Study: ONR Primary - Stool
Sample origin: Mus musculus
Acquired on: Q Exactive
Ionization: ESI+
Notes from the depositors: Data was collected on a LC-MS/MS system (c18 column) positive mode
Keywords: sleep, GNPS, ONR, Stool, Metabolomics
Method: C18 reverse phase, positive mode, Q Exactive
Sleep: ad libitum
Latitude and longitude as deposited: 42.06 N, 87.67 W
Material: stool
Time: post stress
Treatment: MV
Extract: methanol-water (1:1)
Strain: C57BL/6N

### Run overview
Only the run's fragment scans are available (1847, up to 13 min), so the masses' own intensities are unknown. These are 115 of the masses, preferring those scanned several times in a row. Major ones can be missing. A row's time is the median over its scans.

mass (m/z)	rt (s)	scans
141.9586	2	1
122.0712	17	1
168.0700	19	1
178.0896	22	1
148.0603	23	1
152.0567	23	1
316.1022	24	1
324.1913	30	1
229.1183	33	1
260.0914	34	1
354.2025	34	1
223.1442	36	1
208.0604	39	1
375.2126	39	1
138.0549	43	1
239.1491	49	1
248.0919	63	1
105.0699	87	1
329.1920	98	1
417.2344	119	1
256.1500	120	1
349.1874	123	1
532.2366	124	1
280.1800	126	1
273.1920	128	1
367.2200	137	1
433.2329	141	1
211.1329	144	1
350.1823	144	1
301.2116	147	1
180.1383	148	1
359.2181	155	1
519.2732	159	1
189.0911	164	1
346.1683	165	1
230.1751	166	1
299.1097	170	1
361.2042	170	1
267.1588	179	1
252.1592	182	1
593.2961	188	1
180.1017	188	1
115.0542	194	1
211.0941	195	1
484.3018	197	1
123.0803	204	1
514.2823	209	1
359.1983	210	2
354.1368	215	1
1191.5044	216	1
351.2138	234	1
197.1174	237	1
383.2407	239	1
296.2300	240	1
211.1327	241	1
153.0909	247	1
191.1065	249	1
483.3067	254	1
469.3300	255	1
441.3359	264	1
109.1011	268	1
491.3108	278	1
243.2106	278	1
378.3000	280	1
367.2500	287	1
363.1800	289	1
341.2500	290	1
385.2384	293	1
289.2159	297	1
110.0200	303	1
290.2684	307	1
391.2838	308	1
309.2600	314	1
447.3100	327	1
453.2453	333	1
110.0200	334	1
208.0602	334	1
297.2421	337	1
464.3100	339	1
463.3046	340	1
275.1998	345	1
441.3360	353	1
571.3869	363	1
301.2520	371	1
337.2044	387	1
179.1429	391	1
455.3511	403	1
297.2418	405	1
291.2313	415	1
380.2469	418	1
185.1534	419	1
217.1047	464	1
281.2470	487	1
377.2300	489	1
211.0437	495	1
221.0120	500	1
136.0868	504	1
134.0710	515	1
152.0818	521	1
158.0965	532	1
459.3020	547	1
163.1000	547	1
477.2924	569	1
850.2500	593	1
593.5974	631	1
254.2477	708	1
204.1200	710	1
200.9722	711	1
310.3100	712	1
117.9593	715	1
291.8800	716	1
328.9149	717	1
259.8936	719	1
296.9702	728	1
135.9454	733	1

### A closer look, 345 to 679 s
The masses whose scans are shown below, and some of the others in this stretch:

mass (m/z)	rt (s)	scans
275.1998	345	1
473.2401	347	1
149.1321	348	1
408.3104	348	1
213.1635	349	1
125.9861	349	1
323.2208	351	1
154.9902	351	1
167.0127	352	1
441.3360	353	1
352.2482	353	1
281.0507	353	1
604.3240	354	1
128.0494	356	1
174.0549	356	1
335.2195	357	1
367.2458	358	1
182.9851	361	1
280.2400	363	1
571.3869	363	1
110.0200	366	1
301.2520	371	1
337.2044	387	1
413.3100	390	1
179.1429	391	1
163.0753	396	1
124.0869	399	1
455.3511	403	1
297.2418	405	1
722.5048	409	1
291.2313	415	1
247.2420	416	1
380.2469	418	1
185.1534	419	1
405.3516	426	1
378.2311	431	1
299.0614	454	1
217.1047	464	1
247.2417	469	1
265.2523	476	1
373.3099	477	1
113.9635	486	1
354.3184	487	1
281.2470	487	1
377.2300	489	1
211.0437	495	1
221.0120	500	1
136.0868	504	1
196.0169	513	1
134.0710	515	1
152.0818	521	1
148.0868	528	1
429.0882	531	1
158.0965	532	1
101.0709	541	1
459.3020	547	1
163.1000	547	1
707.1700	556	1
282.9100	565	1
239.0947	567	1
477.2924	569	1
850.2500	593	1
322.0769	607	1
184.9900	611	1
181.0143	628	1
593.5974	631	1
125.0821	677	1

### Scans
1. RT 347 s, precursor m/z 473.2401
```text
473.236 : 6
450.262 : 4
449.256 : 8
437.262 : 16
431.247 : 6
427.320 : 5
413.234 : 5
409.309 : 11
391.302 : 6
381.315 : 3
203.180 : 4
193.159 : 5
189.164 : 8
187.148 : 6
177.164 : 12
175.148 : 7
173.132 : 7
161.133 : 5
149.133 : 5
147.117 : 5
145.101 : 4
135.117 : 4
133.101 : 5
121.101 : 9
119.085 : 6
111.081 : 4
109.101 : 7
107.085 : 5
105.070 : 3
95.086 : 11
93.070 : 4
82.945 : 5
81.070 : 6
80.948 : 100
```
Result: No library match. Formula: undetermined. Fragments with one fitting formula: 173.132 C13H17+, 149.133 C11H17+, 147.117 C11H15+, 133.101 C10H13+, 121.101 C9H13+, 119.085 C9H11+, 109.101 C8H13+, 107.085 C8H11+, 95.086 C7H11+, 81.070 C6H9+.

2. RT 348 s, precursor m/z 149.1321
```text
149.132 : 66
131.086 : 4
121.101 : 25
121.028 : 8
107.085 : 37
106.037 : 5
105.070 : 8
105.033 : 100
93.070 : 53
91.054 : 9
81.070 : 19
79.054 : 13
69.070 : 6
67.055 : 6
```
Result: The ion is C11H17+. Estimated probability 1.00.
Assigned peaks: 67.055 = C5H7+; 69.070 = C5H9+; 79.054 = C6H7+; 81.070 = C6H9+; 91.054 = C7H7+; 93.070 = C7H9+; 105.070 = C8H9+; 107.085 = C8H11+; 121.101 = C9H13+; 149.132 = C11H17+ (precursor)

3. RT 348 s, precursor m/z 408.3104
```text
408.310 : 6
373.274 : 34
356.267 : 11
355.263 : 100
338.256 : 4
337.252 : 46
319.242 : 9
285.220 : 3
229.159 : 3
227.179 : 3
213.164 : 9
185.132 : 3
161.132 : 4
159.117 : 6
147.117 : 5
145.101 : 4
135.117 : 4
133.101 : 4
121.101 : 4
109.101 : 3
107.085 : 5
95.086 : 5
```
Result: Tentatively 7alpha-hydroxy-3-oxo-5beta-cholan-24-oate, CC(CCC(=O)O)C1CCC2C3C(O)CC4CC(=O)CCC4(C)C3CCC12C or a related isomer (C24H38O4, [M+NH4]+). Estimated probability 0.68.
Assigned peaks: 95.086 = C7H11+; 107.085 = C8H11+; 135.117 = C10H15+; 147.117 = C11H15+; 159.117 = C12H15+; 161.132 = C12H17+; 213.164 = C16H21+; 319.242 = C24H31+; 337.252 = C24H33O+; 355.263 = C24H35O2+; 373.274 = C24H37O3+; 408.310 = C24H42NO4+ (precursor)

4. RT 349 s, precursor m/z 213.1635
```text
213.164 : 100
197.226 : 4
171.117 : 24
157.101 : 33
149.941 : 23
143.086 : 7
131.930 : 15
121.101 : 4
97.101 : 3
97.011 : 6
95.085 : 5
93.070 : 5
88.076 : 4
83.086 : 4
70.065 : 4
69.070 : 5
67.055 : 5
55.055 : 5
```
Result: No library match. Formula: undetermined. Neutral losses: C3H6 to 171.117, C4H8 to 157.101. Fragments with one fitting formula: 171.117 C13H15+, 157.101 C12H13+, 143.086 C11H11+, 121.101 C9H13+, 95.085 C7H11+, 93.070 C7H9+, 83.086 C6H11+, 69.070 C5H9+, 67.055 C5H7+, 55.055 C4H7+.

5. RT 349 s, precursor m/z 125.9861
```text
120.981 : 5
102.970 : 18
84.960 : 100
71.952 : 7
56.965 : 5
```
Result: Likely calcium adduct ion: CaC3H4NO2+. Estimated probability 0.65.

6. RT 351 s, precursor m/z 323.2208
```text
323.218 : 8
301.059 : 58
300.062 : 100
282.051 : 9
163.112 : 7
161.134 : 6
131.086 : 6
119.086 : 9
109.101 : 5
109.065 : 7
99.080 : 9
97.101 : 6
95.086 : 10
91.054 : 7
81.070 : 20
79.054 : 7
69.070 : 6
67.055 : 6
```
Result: Ion formula probably C19H31O4+. This scan alone may not settle the call. Much of the strong signal is not assigned to this ion.

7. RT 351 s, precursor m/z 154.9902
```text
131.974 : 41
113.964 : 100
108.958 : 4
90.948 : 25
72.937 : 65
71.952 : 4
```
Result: Likely inorganic or metal-containing ion. Estimated probability 0.80.

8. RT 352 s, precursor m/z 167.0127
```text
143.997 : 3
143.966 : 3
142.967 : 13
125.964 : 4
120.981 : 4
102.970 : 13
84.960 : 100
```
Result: Likely inorganic or metal-containing ion. Estimated probability 0.80.

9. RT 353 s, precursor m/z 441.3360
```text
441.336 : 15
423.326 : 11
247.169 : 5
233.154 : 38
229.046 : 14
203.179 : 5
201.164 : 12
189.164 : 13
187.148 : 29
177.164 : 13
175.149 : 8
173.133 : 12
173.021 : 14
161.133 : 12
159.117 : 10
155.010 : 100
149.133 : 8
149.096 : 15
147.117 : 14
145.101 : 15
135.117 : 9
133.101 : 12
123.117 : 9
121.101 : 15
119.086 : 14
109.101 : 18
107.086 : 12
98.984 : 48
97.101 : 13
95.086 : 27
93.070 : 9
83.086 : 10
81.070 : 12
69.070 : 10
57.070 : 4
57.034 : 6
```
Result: The ion is C29H45O3+. This scan alone may not settle the call. Estimated probability 0.98.
Chance of each structure for C29H44O3 [M+H]+: Akebonic Acid, C=C1CCC2(C(=O)O)CCC3(C)C(=CCC4C5(C)CCC(O)C(C)(C)C5CCC43C)C2C1 11%; not listed 89%
Assigned peaks: 57.034 = C3H5O+; 57.070 = C4H9+; 69.070 = C5H9+; 81.070 = C6H9+; 83.086 = C6H11+; 93.070 = C7H9+; 95.086 = C7H11+; 97.101 = C7H13+; 107.086 = C8H11+; 109.101 = C8H13+; 119.086 = C9H11+; 121.101 = C9H13+; 123.117 = C9H15+; 133.101 = C10H13+; 135.117 = C10H15+; 145.101 = C11H13+; 147.117 = C11H15+; 149.096 = C10H13O+; 149.133 = C11H17+; 159.117 = C12H15+; 161.133 = C12H17+; 173.133 = C13H17+; 175.149 = C13H19+; 177.164 = C13H21+; 187.148 = C14H19+; 189.164 = C14H21+; 201.164 = C15H21+; 203.179 = C15H23+; 233.154 = C15H21O2+; 247.169 = C16H23O2+; 423.326 = C29H43O2+; 441.336 = C29H45O3+ (precursor)

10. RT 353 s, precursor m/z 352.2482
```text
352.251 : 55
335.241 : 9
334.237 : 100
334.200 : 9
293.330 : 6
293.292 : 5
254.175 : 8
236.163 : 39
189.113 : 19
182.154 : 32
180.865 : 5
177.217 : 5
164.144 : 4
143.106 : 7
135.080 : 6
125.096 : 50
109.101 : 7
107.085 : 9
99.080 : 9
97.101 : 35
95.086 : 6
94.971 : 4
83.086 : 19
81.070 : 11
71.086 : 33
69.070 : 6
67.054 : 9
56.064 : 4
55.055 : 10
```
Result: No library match. Formula: undetermined. Neutral losses: H2O to 334.237. Fragments with one fitting formula: 143.106 C8H15O2+, 135.080 C9H11O+, 125.096 C8H13O+, 109.101 C8H13+, 107.085 C8H11+, 99.080 C6H11O+, 97.101 C7H13+, 95.086 C7H11+, 83.086 C6H11+, 81.070 C6H9+, 71.086 C5H11+, 69.070 C5H9+, 67.054 C5H7+, 55.055 C4H7+.

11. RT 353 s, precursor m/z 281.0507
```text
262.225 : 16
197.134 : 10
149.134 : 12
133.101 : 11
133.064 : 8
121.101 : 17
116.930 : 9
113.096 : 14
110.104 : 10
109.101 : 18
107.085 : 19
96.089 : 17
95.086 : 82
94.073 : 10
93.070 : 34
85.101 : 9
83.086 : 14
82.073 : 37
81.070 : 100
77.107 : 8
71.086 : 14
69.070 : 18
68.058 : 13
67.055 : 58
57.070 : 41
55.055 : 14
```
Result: Likely siloxane background ion. This scan alone may not settle the call. Estimated probability 0.93.

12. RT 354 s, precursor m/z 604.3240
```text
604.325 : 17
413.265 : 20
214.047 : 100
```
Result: Ion formula probably C34H47NNaO7+. Estimated probability 0.64.
Chance of each structure for C34H47NO7 [M+Na]+: CC(CCC(=O)O)C1CCC2C3C(O)CC4CC(OC(=O)CC5C(=O)Nc6ccccc65)CCC4(C)C3CC(O)C12C (in silico) 23%; not listed 77%
Assigned peaks: 214.047 = C10H9NNaO3+; 413.265 = C24H38NaO4+; 604.325 = C34H47NNaO7+ (precursor)

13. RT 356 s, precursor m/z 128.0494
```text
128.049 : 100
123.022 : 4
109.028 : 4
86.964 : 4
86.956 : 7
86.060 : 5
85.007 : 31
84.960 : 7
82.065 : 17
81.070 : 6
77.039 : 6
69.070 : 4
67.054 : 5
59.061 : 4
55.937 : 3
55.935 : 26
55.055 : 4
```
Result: Ion formula probably C9H6N+. Another ion of the same compound would help confirm this.

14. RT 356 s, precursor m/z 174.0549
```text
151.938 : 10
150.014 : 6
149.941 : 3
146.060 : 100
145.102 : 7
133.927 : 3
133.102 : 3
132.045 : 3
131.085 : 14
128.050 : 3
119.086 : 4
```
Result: Ion C10H8NO2+, likely [M+H]+ of C10H7NO2; structure open. Estimated probability 0.85.
Chance of each structure: (2-oxo-2,3-dihydro-1H-indol-3-yl)acetic acid, O=C(O)CC1C(O)=Nc2ccccc21 as [M+H-H2O]+ 18%; N-Phenylmaleimide, O=C1C=CC(=O)N1c1ccccc1 as [M+H]+ 9%; 2-quinolinecarboxylic acid, O=C(O)c1ccc2ccccc2n1 as [M+H]+ 4%; not listed 69%
Assigned peaks: 146.060 = C9H8NO+

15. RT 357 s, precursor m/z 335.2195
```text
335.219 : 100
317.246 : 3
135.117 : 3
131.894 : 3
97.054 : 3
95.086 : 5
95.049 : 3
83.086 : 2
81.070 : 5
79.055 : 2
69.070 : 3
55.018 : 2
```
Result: Ion C18H32NaO4+, likely [M+Na]+ of C18H32O4; structure open. This scan alone may not settle the call. Estimated probability 0.84.
Assigned peaks: 55.018 = C3H3O+; 69.070 = C5H9+; 79.055 = C6H7+; 81.070 = C6H9+; 83.086 = C6H11+; 95.049 = C6H7O+; 95.086 = C7H11+; 135.117 = C10H15+; 335.219 = C18H32NaO4+ (precursor)

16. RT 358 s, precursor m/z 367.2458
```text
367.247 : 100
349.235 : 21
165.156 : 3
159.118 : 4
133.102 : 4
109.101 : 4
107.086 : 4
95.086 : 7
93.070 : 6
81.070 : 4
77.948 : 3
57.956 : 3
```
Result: Tentatively bempedoic acid, CC(C)(CCCCCC(O)CCCCCC(C)(C)C(=O)O)C(=O)O or a related isomer (C19H36O5, [M+Na]+). Estimated probability 0.69. Class: Fatty Acyls.
Assigned peaks: 81.070 = C6H9+; 93.070 = C7H9+; 95.086 = C7H11+; 107.086 = C8H11+; 109.101 = C8H13+; 133.102 = C10H13+; 349.235 = C19H34NaO4+; 367.247 = C19H36NaO5+ (precursor)

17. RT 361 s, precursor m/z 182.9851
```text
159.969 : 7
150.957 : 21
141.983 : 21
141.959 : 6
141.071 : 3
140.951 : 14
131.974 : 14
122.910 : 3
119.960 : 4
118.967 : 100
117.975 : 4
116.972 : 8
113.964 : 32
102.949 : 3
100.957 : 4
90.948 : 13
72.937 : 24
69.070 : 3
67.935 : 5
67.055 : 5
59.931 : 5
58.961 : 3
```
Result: Likely inorganic or metal-containing ion. Estimated probability 0.80.

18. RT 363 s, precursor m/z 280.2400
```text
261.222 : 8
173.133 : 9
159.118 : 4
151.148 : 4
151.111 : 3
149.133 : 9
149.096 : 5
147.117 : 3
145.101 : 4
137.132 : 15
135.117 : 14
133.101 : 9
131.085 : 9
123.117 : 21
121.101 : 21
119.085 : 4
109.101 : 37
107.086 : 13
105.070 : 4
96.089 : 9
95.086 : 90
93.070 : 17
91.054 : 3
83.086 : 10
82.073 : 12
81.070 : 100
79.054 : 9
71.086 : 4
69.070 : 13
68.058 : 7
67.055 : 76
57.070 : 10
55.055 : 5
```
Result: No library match. Formula: undetermined. Fragments with one fitting formula: 149.133 C11H17+, 137.132 C10H17+, 135.117 C10H15+, 133.101 C10H13+, 123.117 C9H15+, 121.101 C9H13+, 109.101 C8H13+, 107.086 C8H11+, 95.086 C7H11+, 93.070 C7H9+, 83.086 C6H11+, 81.070 C6H9+, 79.054 C6H7+, 69.070 C5H9+, 67.055 C5H7+, 57.070 C4H9+.

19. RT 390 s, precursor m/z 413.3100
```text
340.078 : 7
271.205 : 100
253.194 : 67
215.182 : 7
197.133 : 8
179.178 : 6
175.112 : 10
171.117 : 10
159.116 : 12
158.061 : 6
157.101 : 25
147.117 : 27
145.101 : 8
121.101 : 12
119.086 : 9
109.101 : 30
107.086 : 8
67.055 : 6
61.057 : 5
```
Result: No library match. Formula: undetermined. Fragments with one fitting formula: 171.117 C13H15+, 159.116 C12H15+, 157.101 C12H13+, 147.117 C11H15+, 145.101 C11H13+, 121.101 C9H13+, 119.086 C9H11+, 109.101 C8H13+, 107.086 C8H11+, 67.055 C5H7+.

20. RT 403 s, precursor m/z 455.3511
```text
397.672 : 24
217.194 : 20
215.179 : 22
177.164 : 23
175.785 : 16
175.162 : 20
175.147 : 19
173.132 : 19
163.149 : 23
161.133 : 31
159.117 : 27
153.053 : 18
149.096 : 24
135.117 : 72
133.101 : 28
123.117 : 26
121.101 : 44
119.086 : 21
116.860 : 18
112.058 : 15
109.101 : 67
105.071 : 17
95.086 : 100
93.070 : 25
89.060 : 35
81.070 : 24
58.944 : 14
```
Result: Ion C30H47O3+, likely [M+H]+ of C30H46O3; structure open. Estimated probability 0.77.
Chance of each structure for C30H46O3 [M+H]+: Betulonic acid, C=C(C)C1CCC2(C(=O)O)CCC3(C)C(CCC4C5(C)CCC(=O)C(C)(C)C5CCC43C)C12 9%; 3-Hydroxy-11-ursen-28,13-olide, CC1CCC23CCC4(C)C5(C)CCC6C(C)(C)C(O)CCC6(C)C5C=CC4(OC2=O)C3C1C 4%; not listed 87%
Assigned peaks: 81.070 = C6H9+; 93.070 = C7H9+; 95.086 = C7H11+; 105.071 = C8H9+; 109.101 = C8H13+; 119.086 = C9H11+; 121.101 = C9H13+; 123.117 = C9H15+; 133.101 = C10H13+; 135.117 = C10H15+; 149.096 = C10H13O+; 159.117 = C12H15+; 161.133 = C12H17+; 163.149 = C12H19+; 173.132 = C13H17+; 175.147 = C13H19+; 177.164 = C13H21+; 215.179 = C16H23+; 217.194 = C16H25+

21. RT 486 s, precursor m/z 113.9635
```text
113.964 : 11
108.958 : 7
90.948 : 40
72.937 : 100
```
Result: Likely iron adduct ion: FeC2H4NO+. Estimated probability 0.97.

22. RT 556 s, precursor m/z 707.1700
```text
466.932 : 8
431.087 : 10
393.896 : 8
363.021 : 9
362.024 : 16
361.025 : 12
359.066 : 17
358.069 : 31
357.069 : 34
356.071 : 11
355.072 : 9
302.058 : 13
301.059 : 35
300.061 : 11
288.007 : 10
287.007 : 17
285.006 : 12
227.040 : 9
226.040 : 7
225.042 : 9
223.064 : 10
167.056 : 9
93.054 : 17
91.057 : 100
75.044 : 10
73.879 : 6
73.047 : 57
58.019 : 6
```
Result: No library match. Formula: undetermined. Fragments with one fitting formula: 167.056 C6H7N4O2+, 93.054 C3H9O3+, 75.044 C3H7O2+.

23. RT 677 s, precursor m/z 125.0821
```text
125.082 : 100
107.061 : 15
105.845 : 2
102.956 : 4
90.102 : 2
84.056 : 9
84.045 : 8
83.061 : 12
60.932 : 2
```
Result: Ion formula probably C5H9N4+.

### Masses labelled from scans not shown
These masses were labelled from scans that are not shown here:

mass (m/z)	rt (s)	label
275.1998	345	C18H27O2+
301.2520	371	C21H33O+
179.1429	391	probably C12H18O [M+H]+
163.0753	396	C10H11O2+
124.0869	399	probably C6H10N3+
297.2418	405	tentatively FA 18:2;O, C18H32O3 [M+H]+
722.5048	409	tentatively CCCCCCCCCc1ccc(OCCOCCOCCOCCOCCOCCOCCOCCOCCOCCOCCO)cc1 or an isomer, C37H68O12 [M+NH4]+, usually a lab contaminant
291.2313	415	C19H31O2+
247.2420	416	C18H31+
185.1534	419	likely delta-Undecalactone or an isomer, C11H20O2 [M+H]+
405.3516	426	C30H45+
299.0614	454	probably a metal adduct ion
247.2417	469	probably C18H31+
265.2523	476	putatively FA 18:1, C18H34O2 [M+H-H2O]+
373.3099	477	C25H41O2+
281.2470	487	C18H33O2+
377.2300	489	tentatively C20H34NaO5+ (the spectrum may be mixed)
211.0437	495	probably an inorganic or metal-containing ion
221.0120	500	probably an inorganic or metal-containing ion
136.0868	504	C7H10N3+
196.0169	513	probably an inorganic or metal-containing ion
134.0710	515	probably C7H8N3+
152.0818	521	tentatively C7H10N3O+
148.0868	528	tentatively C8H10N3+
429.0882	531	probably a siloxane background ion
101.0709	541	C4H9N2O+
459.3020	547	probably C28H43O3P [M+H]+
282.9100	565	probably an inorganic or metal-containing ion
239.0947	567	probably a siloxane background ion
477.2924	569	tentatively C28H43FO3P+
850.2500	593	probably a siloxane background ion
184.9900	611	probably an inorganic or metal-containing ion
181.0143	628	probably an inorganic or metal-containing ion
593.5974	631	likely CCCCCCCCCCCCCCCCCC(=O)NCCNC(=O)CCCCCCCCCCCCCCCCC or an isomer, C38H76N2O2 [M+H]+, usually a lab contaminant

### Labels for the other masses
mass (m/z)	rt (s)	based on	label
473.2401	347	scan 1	unknown
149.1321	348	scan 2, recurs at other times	C11H17+ (perhaps background, or a peak's tail)
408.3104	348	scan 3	tentatively 7alpha-hydroxy-3-oxo-5beta-cholan-24-oate or an isomer, C24H38O4 [M+NH4]+
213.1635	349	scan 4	unknown
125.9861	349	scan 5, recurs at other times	probably a calcium adduct ion (perhaps background, or a peak's tail)
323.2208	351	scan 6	tentatively C19H31O4+ (the spectrum may be mixed)
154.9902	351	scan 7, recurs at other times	probably an inorganic or metal-containing ion (perhaps background, or a peak's tail)
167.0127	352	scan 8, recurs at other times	probably an inorganic or metal-containing ion (perhaps background, or a peak's tail)
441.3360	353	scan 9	probably C29H45O3+
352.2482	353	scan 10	unknown
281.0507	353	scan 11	probably a siloxane background ion
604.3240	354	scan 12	tentatively C34H47NNaO7+
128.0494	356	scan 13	tentatively C9H6N+
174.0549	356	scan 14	probably C10H7NO2 [M+H]+
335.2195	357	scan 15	probably C18H32O4 [M+Na]+
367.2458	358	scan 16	tentatively bempedoic acid or an isomer, C19H36O5 [M+Na]+
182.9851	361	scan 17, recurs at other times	probably an inorganic or metal-containing ion (perhaps background, or a peak's tail)
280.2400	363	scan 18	unknown
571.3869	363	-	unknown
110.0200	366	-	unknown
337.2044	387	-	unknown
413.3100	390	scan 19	unknown
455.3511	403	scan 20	probably C30H46O3 [M+H]+
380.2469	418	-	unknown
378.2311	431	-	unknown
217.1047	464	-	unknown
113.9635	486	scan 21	probably an iron adduct ion
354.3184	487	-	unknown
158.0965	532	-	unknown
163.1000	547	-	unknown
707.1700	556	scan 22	unknown
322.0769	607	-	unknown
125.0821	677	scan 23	tentatively C5H9N4+